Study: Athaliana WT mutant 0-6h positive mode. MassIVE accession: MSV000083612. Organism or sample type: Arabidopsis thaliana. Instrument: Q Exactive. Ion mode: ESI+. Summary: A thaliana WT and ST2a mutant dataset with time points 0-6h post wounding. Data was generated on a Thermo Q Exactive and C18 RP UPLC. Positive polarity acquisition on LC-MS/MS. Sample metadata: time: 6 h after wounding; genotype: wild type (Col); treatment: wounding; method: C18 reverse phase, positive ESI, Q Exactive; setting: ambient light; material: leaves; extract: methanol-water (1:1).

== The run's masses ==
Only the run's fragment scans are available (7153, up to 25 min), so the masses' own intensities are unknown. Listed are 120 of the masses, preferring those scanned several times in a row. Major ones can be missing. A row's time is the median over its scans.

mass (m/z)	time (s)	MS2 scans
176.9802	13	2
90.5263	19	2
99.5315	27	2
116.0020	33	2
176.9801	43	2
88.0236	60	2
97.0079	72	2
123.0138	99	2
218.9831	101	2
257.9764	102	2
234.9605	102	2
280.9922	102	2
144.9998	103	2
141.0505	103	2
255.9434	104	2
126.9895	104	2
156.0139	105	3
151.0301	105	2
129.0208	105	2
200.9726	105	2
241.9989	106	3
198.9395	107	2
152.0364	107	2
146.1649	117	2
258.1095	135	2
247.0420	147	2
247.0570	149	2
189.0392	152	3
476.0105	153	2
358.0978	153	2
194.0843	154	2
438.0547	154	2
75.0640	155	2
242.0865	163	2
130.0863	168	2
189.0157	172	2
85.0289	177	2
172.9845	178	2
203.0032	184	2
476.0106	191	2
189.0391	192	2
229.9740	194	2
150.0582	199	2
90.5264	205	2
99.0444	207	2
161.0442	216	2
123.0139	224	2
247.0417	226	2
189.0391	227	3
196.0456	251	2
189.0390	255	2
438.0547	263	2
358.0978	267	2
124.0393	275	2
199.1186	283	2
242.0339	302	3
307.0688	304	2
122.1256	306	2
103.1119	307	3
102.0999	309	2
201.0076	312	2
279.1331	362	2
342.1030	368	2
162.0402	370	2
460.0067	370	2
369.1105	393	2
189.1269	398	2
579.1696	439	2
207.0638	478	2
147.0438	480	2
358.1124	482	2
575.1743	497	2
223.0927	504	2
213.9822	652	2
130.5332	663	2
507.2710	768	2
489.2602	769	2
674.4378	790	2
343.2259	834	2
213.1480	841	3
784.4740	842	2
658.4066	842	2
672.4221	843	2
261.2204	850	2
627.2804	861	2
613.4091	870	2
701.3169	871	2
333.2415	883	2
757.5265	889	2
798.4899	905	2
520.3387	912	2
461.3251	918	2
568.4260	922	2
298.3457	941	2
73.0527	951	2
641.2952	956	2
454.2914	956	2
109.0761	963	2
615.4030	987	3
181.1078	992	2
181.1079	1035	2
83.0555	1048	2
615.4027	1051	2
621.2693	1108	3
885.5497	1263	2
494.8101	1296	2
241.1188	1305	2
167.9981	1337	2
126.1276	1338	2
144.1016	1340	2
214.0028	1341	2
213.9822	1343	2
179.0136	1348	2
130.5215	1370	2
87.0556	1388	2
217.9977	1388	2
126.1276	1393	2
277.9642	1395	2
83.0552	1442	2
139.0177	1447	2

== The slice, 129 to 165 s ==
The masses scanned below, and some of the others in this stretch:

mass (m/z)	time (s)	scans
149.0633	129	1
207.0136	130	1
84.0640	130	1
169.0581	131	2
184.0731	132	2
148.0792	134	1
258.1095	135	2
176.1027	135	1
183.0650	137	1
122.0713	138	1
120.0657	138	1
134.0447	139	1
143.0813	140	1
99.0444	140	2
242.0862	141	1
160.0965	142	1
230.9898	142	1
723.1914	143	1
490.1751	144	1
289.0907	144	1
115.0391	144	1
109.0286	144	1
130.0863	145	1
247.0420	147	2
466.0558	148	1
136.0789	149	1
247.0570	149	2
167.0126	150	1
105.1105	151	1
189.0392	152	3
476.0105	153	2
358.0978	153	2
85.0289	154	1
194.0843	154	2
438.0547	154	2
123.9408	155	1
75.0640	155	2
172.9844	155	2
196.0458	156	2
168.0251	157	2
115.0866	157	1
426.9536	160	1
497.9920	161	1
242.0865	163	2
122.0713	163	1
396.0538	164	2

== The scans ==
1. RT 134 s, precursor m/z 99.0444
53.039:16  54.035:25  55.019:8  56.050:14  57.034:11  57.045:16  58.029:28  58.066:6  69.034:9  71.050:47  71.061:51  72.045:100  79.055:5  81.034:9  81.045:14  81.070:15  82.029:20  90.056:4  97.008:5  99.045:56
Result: C5H7O2+; most likely C5H6O2 as [M+H]+. No structure assigned.

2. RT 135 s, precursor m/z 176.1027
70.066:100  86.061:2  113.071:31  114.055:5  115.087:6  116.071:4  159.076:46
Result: Level 2: Citrulline | C6H13N3O3 | [M+H]+ | N=C(O)NCCCC(N)C(=O)O.
Peak assignments: 159.076 C6H11N2O3+ loss of NH3; 116.071 C5H10NO2+ (piece *CCCC(N)C(=O)O); 115.087 C5H11N2O+ loss of CH3NO2; 114.055 C5H8NO2+ loss of CH6N2O; 113.071 C5H9N2O+ loss of CH5NO2; 70.066 C4H8N+ loss of C2H6N2O3

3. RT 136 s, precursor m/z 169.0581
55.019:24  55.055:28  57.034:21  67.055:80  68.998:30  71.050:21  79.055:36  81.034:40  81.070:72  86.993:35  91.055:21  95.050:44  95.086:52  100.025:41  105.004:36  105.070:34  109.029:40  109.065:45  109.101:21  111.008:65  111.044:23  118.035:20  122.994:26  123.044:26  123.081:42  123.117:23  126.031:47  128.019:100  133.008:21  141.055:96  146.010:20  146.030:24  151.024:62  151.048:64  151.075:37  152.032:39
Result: Composition C5H10N2NaO3+; not identified further. A better scan would help confirm this.

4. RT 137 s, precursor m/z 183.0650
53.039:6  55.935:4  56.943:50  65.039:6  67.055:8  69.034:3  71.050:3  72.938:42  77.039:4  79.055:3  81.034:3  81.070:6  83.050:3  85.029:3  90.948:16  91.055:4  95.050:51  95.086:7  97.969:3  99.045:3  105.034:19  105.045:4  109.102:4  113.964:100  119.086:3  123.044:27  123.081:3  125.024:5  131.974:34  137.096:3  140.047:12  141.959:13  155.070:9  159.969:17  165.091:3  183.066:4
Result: Composition C9H11O4+; not identified further. Much of the strong signal is not assigned to this ion.

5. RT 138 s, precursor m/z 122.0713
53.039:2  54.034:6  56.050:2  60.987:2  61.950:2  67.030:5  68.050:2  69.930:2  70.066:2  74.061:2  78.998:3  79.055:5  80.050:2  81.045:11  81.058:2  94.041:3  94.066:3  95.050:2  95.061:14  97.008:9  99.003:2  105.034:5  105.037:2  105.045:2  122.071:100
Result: Composition C6H8N3+; not identified further. Estimated probability 0.99.
Peak assignments: 122.071 precursor; 105.045 C6H5N2+ loss of NH3; 95.061 C5H7N2+ loss of HCN; 94.041 C4H4N3+ loss of C2H4; 81.045 C4H5N2+ loss of C2H3N; 80.050 C5H6N+ loss of CH2N2; 68.050 C4H6N+ loss of C2H2N2; 67.030 C3H3N2+ loss of C3H5N; 56.050 C3H6N+ loss of C3H2N2; 54.034 C3H4N+ loss of C3H4N2; 53.039 C4H5+ loss of C2H3N3

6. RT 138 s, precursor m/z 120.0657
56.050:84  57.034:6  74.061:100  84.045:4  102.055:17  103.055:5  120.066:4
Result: C4H10NO3+; most likely C4H9NO3 as [M+H]+. No structure assigned. Estimated probability 1.00.
Peak assignments: 120.066 precursor; 102.055 C4H8NO2+ loss of H2O; 84.045 C4H6NO+ loss of 2 H2O; 74.061 C3H8NO+ loss of CH2O2; 57.034 C3H5O+ loss of CH5NO2; 56.050 C3H6N+ loss of CH2O2 + H2O
Possible structures for C4H9NO3 [M+H]+ (probability): threonine, CC(O)C(N)C(=O)O 0.11; something else 0.89

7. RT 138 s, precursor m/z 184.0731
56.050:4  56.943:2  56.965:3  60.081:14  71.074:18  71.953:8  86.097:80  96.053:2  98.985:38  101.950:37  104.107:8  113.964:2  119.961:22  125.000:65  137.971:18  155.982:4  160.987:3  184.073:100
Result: C5H15NO4P, [M]+: Phosphocholine or an isomer (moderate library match). C[N+](C)(C)CCOP(=O)(O)O. Belongs to Organic nitrogen compounds / Organonitrogen compounds.
Peak assignments: 184.073 precursor; 125.000 C2H6O4P+ loss of C3H9N; 104.107 C5H14NO+ loss of HPO3; 98.985 H4O4P+ loss of C5H11N; 86.097 C5H12N+ loss of H3PO4; 60.081 C3H10N+ loss of C2H5O4P; 56.050 C3H6N+

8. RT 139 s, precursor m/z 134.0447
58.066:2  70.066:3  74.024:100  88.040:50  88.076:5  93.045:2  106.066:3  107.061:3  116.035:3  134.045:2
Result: [M+H]+, C4H7NO4, C(N)(CC(=O)O)C(=O)O, Aspartic acid [level 2].
Peak assignments: 134.045 precursor; 116.035 C4H6NO3+ loss of H2O; 88.040 C3H6NO2+ loss of CH2O2; 74.024 C2H4NO2+ loss of C2H4O2

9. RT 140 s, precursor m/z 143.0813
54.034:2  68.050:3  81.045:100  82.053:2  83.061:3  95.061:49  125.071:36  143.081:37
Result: C6H11N2O2+; most likely C6H10N2O2 as [M+H]+. No structure assigned. Estimated probability 0.98.
Peak assignments: 143.081 precursor; 125.071 C6H9N2O+ loss of H2O; 95.061 C5H7N2+ loss of CH4O2; 81.045 C4H5N2+ loss of C2H6O2

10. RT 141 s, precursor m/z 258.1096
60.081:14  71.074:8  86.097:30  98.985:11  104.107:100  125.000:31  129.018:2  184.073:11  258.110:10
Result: Putatively Glycero-3-phosphocholine (C8H20NO6P, [M+H]+): C[N+](C)(C)CCOP(=O)([O-])OCC(O)CO.
Peak assignments: 258.110 precursor; 184.073 C5H15NO4P+ loss of C3H6O2; 125.000 C2H6O4P+ loss of C6H15NO2; 104.107 C5H14NO+ loss of C3H7O5P; 98.985 H4O4P+ loss of C8H17NO2; 86.097 C5H12N+ loss of C3H9O6P; 60.081 C3H10N+ loss of C5H11O6P

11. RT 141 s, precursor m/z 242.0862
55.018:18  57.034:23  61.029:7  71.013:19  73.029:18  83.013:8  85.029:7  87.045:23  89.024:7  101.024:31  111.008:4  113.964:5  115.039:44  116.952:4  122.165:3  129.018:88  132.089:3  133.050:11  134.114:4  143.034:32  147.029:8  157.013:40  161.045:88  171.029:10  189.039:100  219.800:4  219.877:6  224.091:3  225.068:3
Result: C7H16NO8+; most likely C7H12O8 as [M+NH4]+. No structure assigned. Estimated probability 1.00.
Peak assignments: 189.039 C7H9O6+ loss of 2 H2O + NH3; 171.029 C7H7O5+; 161.045 C6H9O5+; 157.013 C6H5O5+; 147.029 C5H7O5+; 143.034 C6H7O4+; 133.050 C5H9O4+ loss of C2H7NO4; 129.018 C5H5O4+; 115.039 C5H7O3+; 111.008 C5H3O3+; 101.024 C4H5O3+; 89.024 C3H5O3+ loss of C4H11NO5; 87.045 C4H7O2+ loss of C3H9NO6; 85.029 C4H5O2+; 83.013 C4H3O2+; 73.029 C3H5O2+ loss of C4H11NO6; 71.013 C3H3O2+; 61.029 C2H5O2+ loss of C5H11NO6; 57.034 C3H5O+ loss of C4H11NO7; 55.018 C3H3O+

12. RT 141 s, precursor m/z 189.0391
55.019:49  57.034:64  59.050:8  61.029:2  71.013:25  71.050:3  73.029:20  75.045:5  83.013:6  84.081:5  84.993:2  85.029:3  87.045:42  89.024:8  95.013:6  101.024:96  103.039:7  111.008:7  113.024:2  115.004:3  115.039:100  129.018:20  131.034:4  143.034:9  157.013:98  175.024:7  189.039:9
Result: Composition C7H9O6+; not identified further. Estimated probability 1.00.
Peak assignments: 189.039 precursor; 175.024 C6H7O6+ loss of CH2; 157.013 C6H5O5+ loss of CH4O; 143.034 C6H7O4+ loss of CH2O2; 129.018 C5H5O4+ loss of C2H4O2; 115.039 C5H7O3+ loss of C2H2O3; 111.008 C5H3O3+ loss of C2H6O3; 103.039 C4H7O3+ loss of C3H2O3; 101.024 C4H5O3+ loss of C3H4O3; 95.013 C5H3O2+ loss of C2H6O4; 89.024 C3H5O3+ loss of C4H4O3; 87.045 C4H7O2+ loss of C3H2O4; 83.013 C4H3O2+ loss of C3H6O4; 75.045 C3H7O2+ loss of C4H2O4; 73.029 C3H5O2+ loss of C4H4O4; 71.013 C3H3O2+ loss of C4H6O4; 59.050 C3H7O+ loss of C4H2O5; 57.034 C3H5O+ loss of C4H4O5; 55.019 C3H3O+ loss of C4H6O5

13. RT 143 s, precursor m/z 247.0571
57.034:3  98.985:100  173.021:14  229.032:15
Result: C6H16O8P+; most likely C6H15O8P as [M+H]+. No structure assigned. Estimated probability 0.98.
Peak assignments: 173.021 C3H10O6P+ loss of C3H6O2; 98.985 H4O4P+ loss of C6H12O4
Possible structures for C6H15O8P [M+H]+ (probability): glycero-3-phospho-(1'-glycerol), O=P(O)(OCC(O)CO)OCC(O)CO 0.60; O=P(O)(OCC(O)CO)OC(CO)CO 0.04; something else 0.36

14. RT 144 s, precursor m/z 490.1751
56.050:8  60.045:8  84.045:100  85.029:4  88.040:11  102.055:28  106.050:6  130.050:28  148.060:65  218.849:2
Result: Fragments with one fitting formula: 130.050 C5H8NO3+, 106.050 C3H8NO3+, 102.055 C4H8NO2+, 88.040 C3H6NO2+, 84.045 C4H6NO+, 60.045 C2H6NO+, 56.050 C3H6N+. Possible markers: 84.045 (glutamate or glutamine fragment). Candidate ion formulas, none certain: C17H32NO15+ 0.69; C21H34NO8P2+ 0.19; C30H24N3O4+ 0.09.

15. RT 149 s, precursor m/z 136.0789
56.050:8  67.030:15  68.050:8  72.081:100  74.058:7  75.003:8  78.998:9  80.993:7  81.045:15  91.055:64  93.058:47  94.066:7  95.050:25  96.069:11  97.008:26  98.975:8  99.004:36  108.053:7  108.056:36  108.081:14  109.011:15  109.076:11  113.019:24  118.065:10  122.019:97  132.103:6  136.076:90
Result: Ion formula probably C5H14NOS+.

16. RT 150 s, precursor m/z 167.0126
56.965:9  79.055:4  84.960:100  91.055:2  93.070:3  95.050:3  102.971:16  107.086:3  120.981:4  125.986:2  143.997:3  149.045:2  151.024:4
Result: Probably not a sample metabolite as such: calcium adduct ion, CaC5H7N2O2+. Estimated probability 0.75.

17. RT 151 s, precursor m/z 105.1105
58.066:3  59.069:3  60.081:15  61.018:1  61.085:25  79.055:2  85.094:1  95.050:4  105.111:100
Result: Neutral losses: C2H6O to 59.069.

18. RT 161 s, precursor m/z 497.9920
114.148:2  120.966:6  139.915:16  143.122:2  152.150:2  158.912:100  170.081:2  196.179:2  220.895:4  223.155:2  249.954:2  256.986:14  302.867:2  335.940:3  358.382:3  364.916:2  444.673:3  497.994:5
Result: Ion formula probably C12H22KNNaO10S3+. This ion alone may not settle the call. Much of the strong signal is not assigned to this ion.

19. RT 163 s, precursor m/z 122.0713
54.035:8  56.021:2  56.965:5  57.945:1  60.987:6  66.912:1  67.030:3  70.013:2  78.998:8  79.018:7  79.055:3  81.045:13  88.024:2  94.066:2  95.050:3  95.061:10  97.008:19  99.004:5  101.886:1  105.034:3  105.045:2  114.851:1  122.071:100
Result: Ion formula probably C6H8N3+. This spectrum alone may not be enough to confirm it.

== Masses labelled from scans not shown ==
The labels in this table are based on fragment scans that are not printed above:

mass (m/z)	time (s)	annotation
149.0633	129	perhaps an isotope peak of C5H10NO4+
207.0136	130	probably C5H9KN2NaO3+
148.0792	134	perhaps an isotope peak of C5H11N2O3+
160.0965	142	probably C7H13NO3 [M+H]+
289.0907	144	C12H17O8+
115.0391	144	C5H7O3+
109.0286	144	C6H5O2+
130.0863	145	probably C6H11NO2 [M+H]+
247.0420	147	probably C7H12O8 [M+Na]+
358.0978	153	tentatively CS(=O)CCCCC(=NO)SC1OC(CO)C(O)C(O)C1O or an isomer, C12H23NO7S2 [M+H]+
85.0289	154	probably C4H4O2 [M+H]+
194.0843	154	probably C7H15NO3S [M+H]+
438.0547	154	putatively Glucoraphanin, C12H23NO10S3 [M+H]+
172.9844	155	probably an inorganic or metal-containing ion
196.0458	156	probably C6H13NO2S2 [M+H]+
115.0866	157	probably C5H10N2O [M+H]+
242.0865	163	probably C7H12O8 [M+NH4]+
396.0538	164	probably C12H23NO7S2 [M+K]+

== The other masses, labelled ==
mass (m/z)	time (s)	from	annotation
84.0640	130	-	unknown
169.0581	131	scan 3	probably C5H10N2NaO3+
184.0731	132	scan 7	tentatively Phosphocholine or an isomer, C5H15NO4P [M]+
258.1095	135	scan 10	putatively Glycero-3-phosphocholine, C8H20NO6P [M+H]+
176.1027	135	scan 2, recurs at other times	putatively Citrulline, C6H13N3O3 [M+H]+ (perhaps background, or a peak's tail)
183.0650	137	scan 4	probably C9H11O4+ (the spectrum may be mixed)
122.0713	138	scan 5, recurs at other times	C6H8N3+ (perhaps background, or a peak's tail)
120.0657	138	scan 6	probably C4H9NO3 [M+H]+
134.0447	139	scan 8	putatively Aspartic acid, C4H7NO4 [M+H]+
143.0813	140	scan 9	probably C6H10N2O2 [M+H]+
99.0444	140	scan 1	probably C5H6O2 [M+H]+
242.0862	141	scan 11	probably C7H12O8 [M+NH4]+
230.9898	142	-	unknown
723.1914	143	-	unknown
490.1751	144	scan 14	unknown
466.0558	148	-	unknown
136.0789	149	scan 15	tentatively C5H14NOS+
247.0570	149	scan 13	probably C6H15O8P [M+H]+
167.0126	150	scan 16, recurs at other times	probably a calcium adduct ion (perhaps background, or a peak's tail)
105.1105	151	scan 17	unknown
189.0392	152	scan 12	C7H9O6+
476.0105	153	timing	probably [M+K]+ of the molecule that gives 438.0547 (putatively Glucoraphanin)
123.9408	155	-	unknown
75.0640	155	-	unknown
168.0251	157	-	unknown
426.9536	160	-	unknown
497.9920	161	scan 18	tentatively C12H22KNNaO10S3+ (the spectrum may be mixed)
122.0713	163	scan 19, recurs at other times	tentatively C6H8N3+ (perhaps background, or a peak's tail)

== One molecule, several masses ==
- At 154 s, 2 masses probably come from one molecule, putatively Glucoraphanin (C12H23NO10S3): 438.0547 [M+H]+ and 476.0105 [M+K]+.